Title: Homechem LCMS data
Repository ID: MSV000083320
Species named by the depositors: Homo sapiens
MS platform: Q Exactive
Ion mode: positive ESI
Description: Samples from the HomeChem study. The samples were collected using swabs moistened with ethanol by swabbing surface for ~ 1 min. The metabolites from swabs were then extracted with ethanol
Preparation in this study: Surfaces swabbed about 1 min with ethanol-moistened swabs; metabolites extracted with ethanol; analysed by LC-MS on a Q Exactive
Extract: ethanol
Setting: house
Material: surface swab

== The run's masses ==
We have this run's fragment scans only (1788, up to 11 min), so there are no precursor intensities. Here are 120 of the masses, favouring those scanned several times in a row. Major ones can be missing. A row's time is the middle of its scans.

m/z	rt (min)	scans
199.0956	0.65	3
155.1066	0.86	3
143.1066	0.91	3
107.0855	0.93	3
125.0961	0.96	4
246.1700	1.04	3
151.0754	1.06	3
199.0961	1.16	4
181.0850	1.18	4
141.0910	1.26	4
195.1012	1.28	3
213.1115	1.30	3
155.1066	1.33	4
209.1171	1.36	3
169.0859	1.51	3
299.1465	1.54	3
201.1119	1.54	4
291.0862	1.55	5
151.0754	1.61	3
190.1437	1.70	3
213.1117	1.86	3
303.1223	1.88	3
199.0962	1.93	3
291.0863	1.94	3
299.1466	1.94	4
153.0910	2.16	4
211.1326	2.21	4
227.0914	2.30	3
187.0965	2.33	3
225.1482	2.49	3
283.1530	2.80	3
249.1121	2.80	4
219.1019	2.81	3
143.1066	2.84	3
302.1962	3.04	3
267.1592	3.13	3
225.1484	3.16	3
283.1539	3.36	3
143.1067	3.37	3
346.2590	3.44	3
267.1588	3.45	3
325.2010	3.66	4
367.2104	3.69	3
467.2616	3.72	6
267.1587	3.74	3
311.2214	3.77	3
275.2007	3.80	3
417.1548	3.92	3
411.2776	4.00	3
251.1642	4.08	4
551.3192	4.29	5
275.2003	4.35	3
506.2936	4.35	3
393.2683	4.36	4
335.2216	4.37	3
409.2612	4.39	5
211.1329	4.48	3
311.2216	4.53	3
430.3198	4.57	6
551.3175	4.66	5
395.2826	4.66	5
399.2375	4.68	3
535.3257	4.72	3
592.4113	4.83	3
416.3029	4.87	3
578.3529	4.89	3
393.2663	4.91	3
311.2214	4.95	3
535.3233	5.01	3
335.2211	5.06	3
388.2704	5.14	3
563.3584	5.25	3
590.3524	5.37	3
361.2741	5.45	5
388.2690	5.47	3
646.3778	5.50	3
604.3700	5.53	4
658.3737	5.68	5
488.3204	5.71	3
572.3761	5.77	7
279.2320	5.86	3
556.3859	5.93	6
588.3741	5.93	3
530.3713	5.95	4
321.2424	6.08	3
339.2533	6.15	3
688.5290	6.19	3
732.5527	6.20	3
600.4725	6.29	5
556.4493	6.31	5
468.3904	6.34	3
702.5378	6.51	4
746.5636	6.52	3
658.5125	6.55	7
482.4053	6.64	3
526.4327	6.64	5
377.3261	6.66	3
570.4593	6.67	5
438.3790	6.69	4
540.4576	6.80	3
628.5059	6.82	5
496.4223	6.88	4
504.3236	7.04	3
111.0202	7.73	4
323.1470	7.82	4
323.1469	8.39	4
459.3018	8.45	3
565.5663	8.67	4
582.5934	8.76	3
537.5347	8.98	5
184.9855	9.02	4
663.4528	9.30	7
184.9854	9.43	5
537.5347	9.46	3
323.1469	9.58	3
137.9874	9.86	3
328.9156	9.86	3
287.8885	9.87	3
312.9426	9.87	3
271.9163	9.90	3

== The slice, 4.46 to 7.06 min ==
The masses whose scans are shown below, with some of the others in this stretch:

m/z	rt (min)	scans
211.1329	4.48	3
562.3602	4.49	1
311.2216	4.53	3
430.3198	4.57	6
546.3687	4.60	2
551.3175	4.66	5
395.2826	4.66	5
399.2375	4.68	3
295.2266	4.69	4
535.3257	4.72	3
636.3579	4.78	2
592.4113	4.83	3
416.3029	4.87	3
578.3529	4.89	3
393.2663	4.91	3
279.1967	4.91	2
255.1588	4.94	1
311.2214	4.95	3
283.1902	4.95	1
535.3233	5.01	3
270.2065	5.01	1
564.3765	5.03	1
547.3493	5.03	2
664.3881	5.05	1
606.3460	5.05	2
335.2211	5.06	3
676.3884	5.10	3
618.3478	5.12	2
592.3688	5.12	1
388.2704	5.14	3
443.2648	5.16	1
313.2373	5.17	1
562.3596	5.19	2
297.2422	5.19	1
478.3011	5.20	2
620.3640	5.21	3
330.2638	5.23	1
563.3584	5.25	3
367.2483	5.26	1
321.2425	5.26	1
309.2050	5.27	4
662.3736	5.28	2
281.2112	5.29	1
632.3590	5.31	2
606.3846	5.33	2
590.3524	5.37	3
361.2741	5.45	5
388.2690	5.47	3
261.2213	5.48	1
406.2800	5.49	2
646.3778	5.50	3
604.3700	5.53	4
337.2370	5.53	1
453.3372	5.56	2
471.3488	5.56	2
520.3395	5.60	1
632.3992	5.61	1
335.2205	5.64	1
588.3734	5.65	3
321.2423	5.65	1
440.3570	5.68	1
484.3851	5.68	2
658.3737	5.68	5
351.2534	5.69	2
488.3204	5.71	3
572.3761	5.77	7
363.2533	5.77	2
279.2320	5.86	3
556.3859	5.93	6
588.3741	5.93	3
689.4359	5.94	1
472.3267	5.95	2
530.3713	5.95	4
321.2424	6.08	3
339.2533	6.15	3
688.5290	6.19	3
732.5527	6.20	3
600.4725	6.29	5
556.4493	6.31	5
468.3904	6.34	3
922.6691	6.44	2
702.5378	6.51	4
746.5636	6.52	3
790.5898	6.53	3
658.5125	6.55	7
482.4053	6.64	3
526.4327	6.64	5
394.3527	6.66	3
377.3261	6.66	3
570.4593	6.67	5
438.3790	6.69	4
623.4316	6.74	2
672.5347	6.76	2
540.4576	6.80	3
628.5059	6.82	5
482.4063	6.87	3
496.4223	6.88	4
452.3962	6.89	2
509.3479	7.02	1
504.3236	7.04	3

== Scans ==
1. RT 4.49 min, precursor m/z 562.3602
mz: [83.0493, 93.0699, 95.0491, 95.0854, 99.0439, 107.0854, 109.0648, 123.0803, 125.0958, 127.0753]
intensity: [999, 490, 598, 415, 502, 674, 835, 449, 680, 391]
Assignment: Tentative composition C28H52NO10+. This scan alone may not settle the call. Estimated probability 0.73.
Peaks:
83.0493: C5H7O+
93.0699: C7H9+
95.0491: C6H7O+
95.0854: C7H11+
99.0439: C5H7O2+
107.0854: C8H11+
109.0648: C7H9O+
127.0753: C7H11O2+

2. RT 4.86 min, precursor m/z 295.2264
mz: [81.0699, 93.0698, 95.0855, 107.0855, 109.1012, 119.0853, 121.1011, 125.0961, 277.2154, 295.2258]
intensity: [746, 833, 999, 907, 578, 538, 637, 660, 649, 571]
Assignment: Composition C18H31O3+; not identified further. Estimated probability 1.00.
Peaks:
81.0699: C6H9+
93.0698: C7H9+
95.0855: C7H11+
107.0855: C8H11+
109.1012: C8H13+
119.0853: C9H11+
277.2154: C18H29O2+
295.2258: C18H31O3+ (precursor)

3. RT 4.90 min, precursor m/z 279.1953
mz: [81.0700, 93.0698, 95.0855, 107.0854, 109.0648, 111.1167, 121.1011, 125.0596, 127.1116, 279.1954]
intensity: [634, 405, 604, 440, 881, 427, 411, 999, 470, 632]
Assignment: Composition C17H27O3+; not identified further. Estimated probability 1.00.
Peaks:
81.0700: C6H9+
93.0698: C7H9+
95.0855: C7H11+
107.0854: C8H11+
109.0648: C7H9O+
111.1167: C8H15+
125.0596: C7H9O2+
127.1116: C8H15O+
279.1954: C17H27O3+ (precursor)

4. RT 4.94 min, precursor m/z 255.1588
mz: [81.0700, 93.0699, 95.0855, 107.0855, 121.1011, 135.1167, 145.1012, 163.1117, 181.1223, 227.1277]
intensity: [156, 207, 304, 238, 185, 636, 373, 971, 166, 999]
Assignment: Ion C14H23O4+, likely [M+H]+ of C14H22O4; structure open. Estimated probability 0.98.
Peaks:
81.0700: C6H9+
93.0699: C7H9+
95.0855: C7H11+
107.0855: C8H11+
135.1167: C10H15+
145.1012: C11H13+
163.1117: C11H15O+
181.1223: C11H17O2+
227.1277: C12H19O4+

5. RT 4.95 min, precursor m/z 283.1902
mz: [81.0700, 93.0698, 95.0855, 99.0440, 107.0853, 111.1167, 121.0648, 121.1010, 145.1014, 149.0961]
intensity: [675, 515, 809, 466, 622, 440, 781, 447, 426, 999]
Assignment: Composition C16H27O4+; not identified further. Estimated probability 1.00.
Peaks:
81.0700: C6H9+
93.0698: C7H9+
95.0855: C7H11+
99.0440: C5H7O2+
107.0853: C8H11+
111.1167: C8H15+
121.0648: C8H9O+
145.1014: C11H13+
149.0961: C10H13O+

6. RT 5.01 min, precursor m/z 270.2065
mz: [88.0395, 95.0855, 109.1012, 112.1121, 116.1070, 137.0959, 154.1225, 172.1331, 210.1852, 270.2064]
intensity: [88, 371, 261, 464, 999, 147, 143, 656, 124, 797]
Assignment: Composition C15H28NO3+; not identified further. Estimated probability 1.00. Likely class: Fatty Acyls.
Peaks:
88.0395: C3H6NO2+
95.0855: C7H11+
109.1012: C8H13+
112.1121: C7H14N+
116.1070: C6H14NO+
137.0959: C9H13O+
154.1225: C9H16NO+
172.1331: C9H18NO2+
210.1852: C13H24NO+
270.2064: C15H28NO3+ (precursor)

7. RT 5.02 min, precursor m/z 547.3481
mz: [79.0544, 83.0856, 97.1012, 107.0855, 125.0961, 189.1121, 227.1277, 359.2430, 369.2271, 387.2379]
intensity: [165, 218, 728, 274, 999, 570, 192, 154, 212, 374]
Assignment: Ion C28H51O10+, likely [M+H]+ of C28H50O10; structure open. Estimated probability 0.83.
Peaks:
79.0544: C6H7+
83.0856: C6H11+
97.1012: C7H13+
107.0855: C8H11+
189.1121: C9H17O4+
227.1277: C12H19O4+
359.2430: C19H35O6+
369.2271: C20H33O6+
387.2379: C20H35O7+

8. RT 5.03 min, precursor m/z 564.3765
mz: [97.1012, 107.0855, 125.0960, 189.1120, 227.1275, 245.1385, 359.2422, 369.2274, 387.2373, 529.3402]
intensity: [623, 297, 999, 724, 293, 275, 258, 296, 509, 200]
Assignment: Elutes with scan 7, and the two masses fit one molecule, C28H50O10, as [M+H]+ there and [M+NH4]+ here. So this ion is probably C28H54NO10+.
Peaks:
97.1012: C7H13+
107.0855: C8H11+
189.1120: C9H17O4+
227.1275: C12H19O4+
245.1385: C12H21O5+
359.2422: C19H35O6+
387.2373: C20H35O7+

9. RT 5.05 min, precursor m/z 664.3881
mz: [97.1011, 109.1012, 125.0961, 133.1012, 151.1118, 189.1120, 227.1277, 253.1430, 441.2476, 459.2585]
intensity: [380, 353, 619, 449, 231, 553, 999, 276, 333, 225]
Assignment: Ion C32H58NO13+, likely [M+NH4]+ of C32H54O13; structure open. Estimated probability 0.99.
Peaks:
97.1011: C7H13+
109.1012: C8H13+
151.1118: C10H15O+
189.1120: C9H17O4+
227.1277: C12H19O4+
253.1430: C14H21O4+
441.2476: C23H37O8+
459.2585: C23H39O9+

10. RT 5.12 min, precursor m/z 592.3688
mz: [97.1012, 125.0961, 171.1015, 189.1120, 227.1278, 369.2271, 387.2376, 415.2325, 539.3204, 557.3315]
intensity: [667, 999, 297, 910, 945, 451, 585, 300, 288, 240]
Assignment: Ion C29H54NO11+, likely [M+NH4]+ of C29H50O11; structure open. Estimated probability 0.99.
Peaks:
97.1012: C7H13+
171.1015: C9H15O3+
189.1120: C9H17O4+
227.1278: C12H19O4+
369.2271: C20H33O6+
387.2376: C20H35O7+
415.2325: C21H35O8+
539.3204: C29H47O9+
557.3315: C29H49O10+

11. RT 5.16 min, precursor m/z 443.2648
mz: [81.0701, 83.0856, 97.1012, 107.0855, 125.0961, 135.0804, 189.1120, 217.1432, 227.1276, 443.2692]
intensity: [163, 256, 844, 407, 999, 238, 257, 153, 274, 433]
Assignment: Composition C23H39O8+; not identified further. Estimated probability 0.94.
Peaks:
81.0701: C6H9+
83.0856: C6H11+
97.1012: C7H13+
107.0855: C8H11+
189.1120: C9H17O4+
217.1432: C11H21O4+
227.1276: C12H19O4+

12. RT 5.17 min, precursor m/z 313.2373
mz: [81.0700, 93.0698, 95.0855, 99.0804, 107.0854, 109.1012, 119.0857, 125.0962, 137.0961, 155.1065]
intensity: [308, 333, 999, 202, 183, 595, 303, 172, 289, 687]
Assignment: Composition C18H33O4+; not identified further. Estimated probability 1.00.
Peaks:
81.0700: C6H9+
93.0698: C7H9+
95.0855: C7H11+
99.0804: C6H11O+
107.0854: C8H11+
109.1012: C8H13+
119.0857: C9H11+
137.0961: C9H13O+
155.1065: C9H15O2+

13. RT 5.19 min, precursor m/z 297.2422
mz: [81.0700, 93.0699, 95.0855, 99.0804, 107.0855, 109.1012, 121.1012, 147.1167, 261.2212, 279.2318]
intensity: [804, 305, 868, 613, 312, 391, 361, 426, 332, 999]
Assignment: Composition C18H33O3+; not identified further. Estimated probability 1.00.
Peaks:
81.0700: C6H9+
93.0699: C7H9+
95.0855: C7H11+
99.0804: C6H11O+
107.0855: C8H11+
109.1012: C8H13+
147.1167: C11H15+
261.2212: C18H29O+
279.2318: C18H31O2+

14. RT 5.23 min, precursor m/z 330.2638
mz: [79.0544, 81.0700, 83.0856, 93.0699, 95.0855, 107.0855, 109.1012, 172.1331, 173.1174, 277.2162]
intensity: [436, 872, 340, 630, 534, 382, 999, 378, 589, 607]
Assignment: Composition C18H36NO4+; not identified further. Estimated probability 1.00.
Peaks:
79.0544: C6H7+
81.0700: C6H9+
83.0856: C6H11+
93.0699: C7H9+
95.0855: C7H11+
107.0855: C8H11+
109.1012: C8H13+
172.1331: C9H18NO2+
173.1174: C9H17O3+
277.2162: C18H29O2+

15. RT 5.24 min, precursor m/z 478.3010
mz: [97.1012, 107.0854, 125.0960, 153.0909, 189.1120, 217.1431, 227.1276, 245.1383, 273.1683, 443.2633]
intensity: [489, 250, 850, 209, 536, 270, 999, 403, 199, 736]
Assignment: Ion C23H44NO9+, likely [M+NH4]+ of C23H40O9; structure open. Estimated probability 0.98. Likely class: Glycerolipids.
Peaks:
97.1012: C7H13+
107.0854: C8H11+
153.0909: C9H13O2+
189.1120: C9H17O4+
217.1431: C11H21O4+
227.1276: C12H19O4+
245.1383: C12H21O5+
443.2633: C23H39O8+
Structure candidates for C23H40O9 [M+NH4]+, most likely first:
CCOC(=O)CCCCCCCC(=O)OCC(O)COC(=O)CCCCCCCC(=O)O (in silico) 0.08
CCOC(=O)CCCCCCCC(=O)OCC(CO)OC(=O)CCCCCCCC(=O)O (in silico) 0.06
CCOC(=O)CCCCCCCC(=O)OC(CO)COC(=O)CCCCCCCC(=O)O (in silico) 0.03
other 0.83

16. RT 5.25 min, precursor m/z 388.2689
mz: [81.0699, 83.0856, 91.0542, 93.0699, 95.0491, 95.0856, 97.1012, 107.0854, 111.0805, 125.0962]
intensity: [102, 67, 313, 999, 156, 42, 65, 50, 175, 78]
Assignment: Composition C20H38NO6+; not identified further. Estimated probability 0.91.
Peaks:
81.0699: C6H9+
83.0856: C6H11+
91.0542: C7H7+
93.0699: C7H9+
95.0491: C6H7O+
95.0856: C7H11+
97.1012: C7H13+
107.0854: C8H11+
111.0805: C7H11O+

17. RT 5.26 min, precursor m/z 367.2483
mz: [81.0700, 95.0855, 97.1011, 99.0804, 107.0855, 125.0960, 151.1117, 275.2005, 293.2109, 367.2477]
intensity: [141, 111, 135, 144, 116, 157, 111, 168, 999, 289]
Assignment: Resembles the [M+H-H2O]+ spectrum of FA 18:2;O3 (m/z 311.2217); the precursor differs by +C3H4O. Ion formula C21H35O5+. The link is tentative.
Peaks:
81.0700: C6H9+
95.0855: C7H11+
97.1011: C7H13+
107.0855: C8H11+
151.1117: C10H15O+
275.2005: C18H27O2+
293.2109: C18H29O3+
367.2477: C21H35O5+ (precursor)

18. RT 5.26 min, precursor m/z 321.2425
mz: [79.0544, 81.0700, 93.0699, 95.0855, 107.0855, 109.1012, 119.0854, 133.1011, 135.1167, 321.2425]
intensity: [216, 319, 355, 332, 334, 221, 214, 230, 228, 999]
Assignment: Composition C20H33O3+; not identified further. Estimated probability 1.00.
Peaks:
79.0544: C6H7+
81.0700: C6H9+
93.0699: C7H9+
95.0855: C7H11+
107.0855: C8H11+
109.1012: C8H13+
119.0854: C9H11+
135.1167: C10H15+
321.2425: C20H33O3+ (precursor)

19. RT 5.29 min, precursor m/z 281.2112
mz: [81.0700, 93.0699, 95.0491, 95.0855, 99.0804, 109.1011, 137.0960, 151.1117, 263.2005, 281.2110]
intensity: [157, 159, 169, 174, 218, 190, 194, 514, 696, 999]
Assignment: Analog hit: 8-[3-oxo-2-[(E)-pent-2-enyl]cyclopenten-1-yl]octanoic acid | CCC=CCC1=C(CCCCCCCC(=O)O)CCC1=O | [M+H]+ | delta -12.0000 | -C. So [M+H]+ of C17H28O3. The link is tentative.
Peaks:
81.0700: C6H9+
93.0699: C7H9+
95.0491: C6H7O+
95.0855: C7H11+
109.1011: C8H13+
137.0960: C9H13O+
151.1117: C10H15O+
263.2005: C17H27O2+
281.2110: C17H29O3+ (precursor)

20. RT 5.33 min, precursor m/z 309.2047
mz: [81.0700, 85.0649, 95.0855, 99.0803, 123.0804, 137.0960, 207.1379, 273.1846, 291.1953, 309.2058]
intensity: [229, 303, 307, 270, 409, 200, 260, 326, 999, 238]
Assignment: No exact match. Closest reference: FA 18:2;O3 ([M+H-2H2O]+ 293.2111), shifted by +15.9949 (+O). That gives C18H29O4+. Likely change: an extra oxygen (hydroxylated or oxidized form). The formula is firmer than the structure.
Peaks:
81.0700: C6H9+
85.0649: C5H9O+
95.0855: C7H11+
99.0803: C6H11O+
137.0960: C9H13O+
273.1846: C18H25O2+
291.1953: C18H27O3+
309.2058: C18H29O4+ (precursor)

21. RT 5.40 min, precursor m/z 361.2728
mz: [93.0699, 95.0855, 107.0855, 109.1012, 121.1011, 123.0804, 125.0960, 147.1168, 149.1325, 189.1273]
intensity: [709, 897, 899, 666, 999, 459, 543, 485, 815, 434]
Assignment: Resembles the [M+H]+ spectrum of FA 18:4 ethyl ester (m/z 305.2475); the precursor differs by +C3H4O. Ion C23H37O3+, neutral C23H36O3. The link is tentative.
Peaks:
93.0699: C7H9+
95.0855: C7H11+
107.0855: C8H11+
109.1012: C8H13+
147.1168: C11H15+
149.1325: C11H17+
189.1273: C13H17O+

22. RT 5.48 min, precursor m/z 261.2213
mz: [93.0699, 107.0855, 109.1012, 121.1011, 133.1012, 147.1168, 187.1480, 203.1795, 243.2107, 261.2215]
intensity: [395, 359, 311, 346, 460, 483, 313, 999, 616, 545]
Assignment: Composition C18H29O+; not identified further. Estimated probability 1.00.
Peaks:
93.0699: C7H9+
107.0855: C8H11+
109.1012: C8H13+
147.1168: C11H15+
187.1480: C14H19+
203.1795: C15H23+
243.2107: C18H27+
261.2215: C18H29O+ (precursor)

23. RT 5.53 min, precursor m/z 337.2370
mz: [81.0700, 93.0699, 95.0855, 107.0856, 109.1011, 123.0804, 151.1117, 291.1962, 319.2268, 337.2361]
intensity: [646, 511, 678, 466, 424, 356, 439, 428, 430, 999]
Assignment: Composition C20H33O4+; not identified further. Estimated probability 1.00.
Peaks:
81.0700: C6H9+
93.0699: C7H9+
95.0855: C7H11+
107.0856: C8H11+
109.1011: C8H13+
151.1117: C10H15O+
291.1962: C18H27O3+
319.2268: C20H31O3+
337.2361: C20H33O4+ (precursor)

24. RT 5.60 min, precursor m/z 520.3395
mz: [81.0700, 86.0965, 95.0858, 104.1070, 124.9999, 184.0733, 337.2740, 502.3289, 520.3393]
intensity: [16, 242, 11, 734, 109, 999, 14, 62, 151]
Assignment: Fragments are those of a lysophosphatidylcholine. Mass fits LPC 18:2, C26H50NO7P, as [M+H]+.
Peaks:
86.0965: C5H12N+
104.1070: C5H14NO+
124.9999: C2H6O4P+
184.0733: C5H15NO4P+
502.3289: C26H49NO6P+
520.3393: C26H51NO7P+ (precursor)

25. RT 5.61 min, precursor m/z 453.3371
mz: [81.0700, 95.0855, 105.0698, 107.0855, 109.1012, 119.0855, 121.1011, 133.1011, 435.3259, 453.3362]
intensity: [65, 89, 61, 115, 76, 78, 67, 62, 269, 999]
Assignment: Composition C30H45O3+; not identified further. Estimated probability 1.00.
Peaks:
81.0700: C6H9+
95.0855: C7H11+
105.0698: C8H9+
107.0855: C8H11+
109.1012: C8H13+
119.0855: C9H11+
435.3259: C30H43O2+
453.3362: C30H45O3+ (precursor)

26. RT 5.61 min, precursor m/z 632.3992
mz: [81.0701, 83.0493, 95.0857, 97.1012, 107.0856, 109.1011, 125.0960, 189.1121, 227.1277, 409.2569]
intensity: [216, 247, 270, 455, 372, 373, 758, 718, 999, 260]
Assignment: Ion C32H58NO11+, likely [M+NH4]+ of C32H54O11; structure open. Estimated probability 0.95.
Peaks:
81.0701: C6H9+
83.0493: C5H7O+
95.0857: C7H11+
97.1012: C7H13+
107.0856: C8H11+
109.1011: C8H13+
189.1121: C9H17O4+
227.1277: C12H19O4+
409.2569: C23H37O6+

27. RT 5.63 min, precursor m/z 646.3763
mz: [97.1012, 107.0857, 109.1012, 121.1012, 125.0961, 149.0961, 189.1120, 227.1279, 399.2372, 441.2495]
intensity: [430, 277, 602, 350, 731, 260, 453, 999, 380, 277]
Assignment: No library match. Formula candidates: C36H56NO7S+ 0.10. Small ions: 149.0961 C10H13O+, 109.1012 C8H13+, 107.0857 C8H11+, 97.1012 C7H13+.

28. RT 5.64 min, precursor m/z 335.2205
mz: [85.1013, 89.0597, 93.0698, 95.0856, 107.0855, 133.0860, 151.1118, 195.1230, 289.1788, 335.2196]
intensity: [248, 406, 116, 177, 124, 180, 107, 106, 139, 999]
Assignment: Tentative composition C18H32NaO4+. Estimated probability 0.77.
Peaks:
85.1013: C6H13+
93.0698: C7H9+
95.0856: C7H11+
107.0855: C8H11+
151.1118: C10H15O+
335.2196: C18H32NaO4+ (precursor)

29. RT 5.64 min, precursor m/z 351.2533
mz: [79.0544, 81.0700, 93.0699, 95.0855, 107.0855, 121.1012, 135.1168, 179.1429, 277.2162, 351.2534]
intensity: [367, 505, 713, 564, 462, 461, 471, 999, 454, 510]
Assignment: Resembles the [M+H]+ spectrum of FA 18:3;O (m/z 295.2268); the precursor differs by +C3H4O. That gives C21H34O4 ([M+H]+). Treat the relationship as a lead only.
Peaks:
79.0544: C6H7+
81.0700: C6H9+
93.0699: C7H9+
95.0855: C7H11+
107.0855: C8H11+
135.1168: C10H15+
179.1429: C12H19O+
277.2162: C18H29O2+
351.2534: C21H35O4+ (precursor)

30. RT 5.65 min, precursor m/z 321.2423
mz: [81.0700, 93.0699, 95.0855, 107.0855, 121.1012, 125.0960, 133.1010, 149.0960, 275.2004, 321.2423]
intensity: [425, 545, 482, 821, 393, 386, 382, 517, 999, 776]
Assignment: A weak lead: FA 18:4;O ethyl ester, C20H32O3, [M+H]+. Estimated probability 0.68.
Peaks:
81.0700: C6H9+
93.0699: C7H9+
95.0855: C7H11+
107.0855: C8H11+
149.0960: C10H13O+
275.2004: C18H27O2+
321.2423: C20H33O3+ (precursor)

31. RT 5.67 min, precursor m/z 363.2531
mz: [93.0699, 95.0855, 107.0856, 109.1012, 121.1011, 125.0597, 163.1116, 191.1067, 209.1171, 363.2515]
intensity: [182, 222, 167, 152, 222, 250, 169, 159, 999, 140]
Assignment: Composition C22H35O4+; not identified further. Estimated probability 0.99.
Peaks:
93.0699: C7H9+
95.0855: C7H11+
107.0856: C8H11+
109.1012: C8H13+
125.0597: C7H9O2+
163.1116: C11H15O+
191.1067: C12H15O2+
209.1171: C12H17O3+
363.2515: C22H35O4+ (precursor)

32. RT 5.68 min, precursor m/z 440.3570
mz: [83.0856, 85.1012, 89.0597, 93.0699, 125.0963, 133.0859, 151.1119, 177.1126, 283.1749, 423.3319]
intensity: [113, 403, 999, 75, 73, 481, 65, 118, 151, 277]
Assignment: Ion C22H50NO7+, likely [M+NH4]+ of C22H46O7; structure open. Estimated probability 0.98. Likely class: Organooxygen compounds.
Peaks:
83.0856: C6H11+
85.1012: C6H13+
89.0597: C4H9O2+
93.0699: C7H9+
151.1119: C10H15O+
177.1126: C8H17O4+
283.1749: C12H27O7+
423.3319: C22H47O7+
Structure candidates for C22H46O7 [M+NH4]+, most likely first:
CCCCCCCCCCOCCOCCOCCOCCOCCOCCO 0.44
CC(C)CCCCCCCOCCOCCOCCOCCOCCOCCO 0.05
other 0.51

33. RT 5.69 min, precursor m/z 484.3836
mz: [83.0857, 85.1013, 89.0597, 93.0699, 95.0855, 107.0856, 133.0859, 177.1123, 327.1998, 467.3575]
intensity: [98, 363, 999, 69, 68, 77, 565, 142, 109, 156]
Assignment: Ion C24H54NO8+, likely [M+NH4]+ of C24H50O8; structure open. Estimated probability 0.98. Likely class: Organooxygen compounds.
Peaks:
83.0857: C6H11+
85.1013: C6H13+
89.0597: C4H9O2+
93.0699: C7H9+
95.0855: C7H11+
107.0856: C8H11+
177.1123: C8H17O4+
467.3575: C24H51O8+
Structure candidates for C24H50O8 [M+NH4]+, most likely first:
CCCCCCCCCCOCCOCCOCCOCCOCCOCCOCCO 0.50
other 0.50

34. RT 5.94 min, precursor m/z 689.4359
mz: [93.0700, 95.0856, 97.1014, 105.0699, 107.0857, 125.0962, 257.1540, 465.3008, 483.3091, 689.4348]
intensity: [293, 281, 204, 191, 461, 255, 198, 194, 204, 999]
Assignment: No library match. Formula candidates: C38H61N2O9+ 0.09. Small ions: 107.0857 C8H11+, 105.0699 C8H9+, 97.1014 C7H13+, 95.0856 C7H11+, 93.0700 C7H9+.

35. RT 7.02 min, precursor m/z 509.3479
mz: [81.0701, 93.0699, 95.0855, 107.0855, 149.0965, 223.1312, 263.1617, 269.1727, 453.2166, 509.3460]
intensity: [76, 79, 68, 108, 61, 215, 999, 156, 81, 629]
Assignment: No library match. Formula candidates: C30H45N4O3+ 0.09. Small ions: 149.0965 C10H13O+, 107.0855 C8H11+, 95.0855 C7H11+, 93.0699 C7H9+, 81.0701 C6H9+.

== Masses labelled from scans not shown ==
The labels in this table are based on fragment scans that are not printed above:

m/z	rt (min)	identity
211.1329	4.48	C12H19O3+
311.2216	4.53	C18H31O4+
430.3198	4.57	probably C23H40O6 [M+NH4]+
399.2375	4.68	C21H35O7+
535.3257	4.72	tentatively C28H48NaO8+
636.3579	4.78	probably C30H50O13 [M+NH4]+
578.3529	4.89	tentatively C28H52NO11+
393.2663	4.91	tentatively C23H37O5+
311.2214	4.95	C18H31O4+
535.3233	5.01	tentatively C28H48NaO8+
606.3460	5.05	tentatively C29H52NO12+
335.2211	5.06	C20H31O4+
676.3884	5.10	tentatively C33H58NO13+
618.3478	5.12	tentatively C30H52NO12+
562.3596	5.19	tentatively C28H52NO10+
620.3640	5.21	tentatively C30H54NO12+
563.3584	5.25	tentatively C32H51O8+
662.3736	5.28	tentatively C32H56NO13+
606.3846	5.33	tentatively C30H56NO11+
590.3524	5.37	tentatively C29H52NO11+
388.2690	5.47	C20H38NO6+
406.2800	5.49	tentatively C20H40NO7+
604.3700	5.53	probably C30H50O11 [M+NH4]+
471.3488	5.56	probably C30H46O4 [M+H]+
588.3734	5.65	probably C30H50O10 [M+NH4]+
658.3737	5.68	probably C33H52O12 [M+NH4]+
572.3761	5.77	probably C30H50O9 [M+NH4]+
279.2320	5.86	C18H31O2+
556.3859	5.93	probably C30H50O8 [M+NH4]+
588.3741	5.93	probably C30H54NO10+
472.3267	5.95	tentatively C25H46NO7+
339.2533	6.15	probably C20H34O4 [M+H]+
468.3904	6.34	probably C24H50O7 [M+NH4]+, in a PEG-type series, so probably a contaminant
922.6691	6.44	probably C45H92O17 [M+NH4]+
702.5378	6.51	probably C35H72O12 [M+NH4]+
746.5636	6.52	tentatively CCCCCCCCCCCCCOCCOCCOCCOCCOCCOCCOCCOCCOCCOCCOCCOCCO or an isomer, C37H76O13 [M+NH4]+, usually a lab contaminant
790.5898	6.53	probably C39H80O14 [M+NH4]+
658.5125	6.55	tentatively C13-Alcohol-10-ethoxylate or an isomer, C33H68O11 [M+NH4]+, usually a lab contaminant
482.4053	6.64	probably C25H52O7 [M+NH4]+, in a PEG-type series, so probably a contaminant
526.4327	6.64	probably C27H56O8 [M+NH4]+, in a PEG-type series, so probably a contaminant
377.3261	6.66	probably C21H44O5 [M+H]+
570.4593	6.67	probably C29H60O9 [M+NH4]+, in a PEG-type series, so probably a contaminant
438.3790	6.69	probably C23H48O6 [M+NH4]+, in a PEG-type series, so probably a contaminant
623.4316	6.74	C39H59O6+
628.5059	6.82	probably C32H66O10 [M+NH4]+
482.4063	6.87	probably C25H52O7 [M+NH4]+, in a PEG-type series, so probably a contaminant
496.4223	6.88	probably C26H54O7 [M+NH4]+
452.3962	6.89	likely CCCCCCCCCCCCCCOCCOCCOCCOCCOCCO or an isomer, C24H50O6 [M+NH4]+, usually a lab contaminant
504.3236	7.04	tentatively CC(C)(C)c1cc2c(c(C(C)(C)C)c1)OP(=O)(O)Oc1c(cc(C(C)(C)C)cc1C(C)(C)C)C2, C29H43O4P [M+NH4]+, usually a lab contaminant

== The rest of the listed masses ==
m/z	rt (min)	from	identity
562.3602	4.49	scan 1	tentatively C28H52NO10+
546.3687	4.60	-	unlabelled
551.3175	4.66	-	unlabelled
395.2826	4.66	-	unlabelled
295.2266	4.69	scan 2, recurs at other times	C18H31O3+ (perhaps background, or a peak's tail)
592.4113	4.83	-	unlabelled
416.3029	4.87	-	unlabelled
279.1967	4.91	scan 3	C17H27O3+
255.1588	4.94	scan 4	probably C14H22O4 [M+H]+
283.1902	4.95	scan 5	C16H27O4+
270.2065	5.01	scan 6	C15H28NO3+
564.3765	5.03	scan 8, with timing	probably [M+NH4]+ of the molecule that gives 547.3493 (C28H50O10)
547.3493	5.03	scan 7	probably C28H50O10 [M+H]+
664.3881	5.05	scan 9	probably C32H54O13 [M+NH4]+
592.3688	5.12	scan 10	probably C29H50O11 [M+NH4]+
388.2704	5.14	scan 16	C20H38NO6+
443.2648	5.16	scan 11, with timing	probably [M+H-H2O]+ of the molecule that gives 478.3011 (C23H40O9)
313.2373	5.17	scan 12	C18H33O4+
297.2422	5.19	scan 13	C18H33O3+
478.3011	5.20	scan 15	probably C23H40O9 [M+NH4]+
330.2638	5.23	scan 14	C18H36NO4+
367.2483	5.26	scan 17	C21H35O5+
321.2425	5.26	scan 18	C20H33O3+
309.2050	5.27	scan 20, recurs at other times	C18H29O4+ (perhaps background, or a peak's tail)
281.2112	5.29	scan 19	probably C17H28O3 [M+H]+
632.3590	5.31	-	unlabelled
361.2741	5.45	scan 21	probably C23H36O3 [M+H]+
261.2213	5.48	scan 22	C18H29O+
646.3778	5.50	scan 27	unlabelled
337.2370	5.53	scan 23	C20H33O4+
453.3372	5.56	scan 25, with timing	probably [M+H-H2O]+ of the molecule that gives 471.3488 (C30H46O4)
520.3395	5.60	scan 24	LPC 18:2, C26H50NO7P [M+H]+
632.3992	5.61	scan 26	probably C32H54O11 [M+NH4]+
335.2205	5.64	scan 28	tentatively C18H32NaO4+
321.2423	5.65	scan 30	tentatively FA 18:4;O ethyl ester, C20H32O3 [M+H]+
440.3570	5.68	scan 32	probably C22H46O7 [M+NH4]+
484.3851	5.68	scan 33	probably C24H50O8 [M+NH4]+
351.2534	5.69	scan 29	probably C21H34O4 [M+H]+
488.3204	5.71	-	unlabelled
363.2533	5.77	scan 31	C22H35O4+
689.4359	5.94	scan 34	unlabelled
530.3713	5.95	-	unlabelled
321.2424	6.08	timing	probably [M+H-H2O]+ of the molecule that gives 339.2533 (C20H34O4)
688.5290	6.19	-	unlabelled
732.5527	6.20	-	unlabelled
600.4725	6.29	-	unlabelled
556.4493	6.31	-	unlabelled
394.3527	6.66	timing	probably [M+NH4]+ of the molecule that gives 377.3261 (C21H44O5)
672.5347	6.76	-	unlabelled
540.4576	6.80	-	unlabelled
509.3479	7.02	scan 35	unlabelled

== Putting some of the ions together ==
- At 5.03 min, 2 masses probably come from one molecule, C28H50O10: 547.3493 [M+H]+ and 564.3765 [M+NH4]+.
- At 5.20 min, 2 masses probably come from one molecule, C23H40O9: 478.3011 [M+NH4]+ and 443.2648 [M+H-H2O]+.
- At 5.56 min, 2 masses probably come from one molecule, C30H46O4: 471.3488 [M+H]+ and 453.3372 [M+H-H2O]+.
- At 6.15 min, 2 masses probably come from one molecule, C20H34O4: 339.2533 [M+H]+ and 321.2424 [M+H-H2O]+.
- At 6.66 min, 2 masses probably come from one molecule, C21H44O5: 377.3261 [M+H]+ and 394.3527 [M+NH4]+.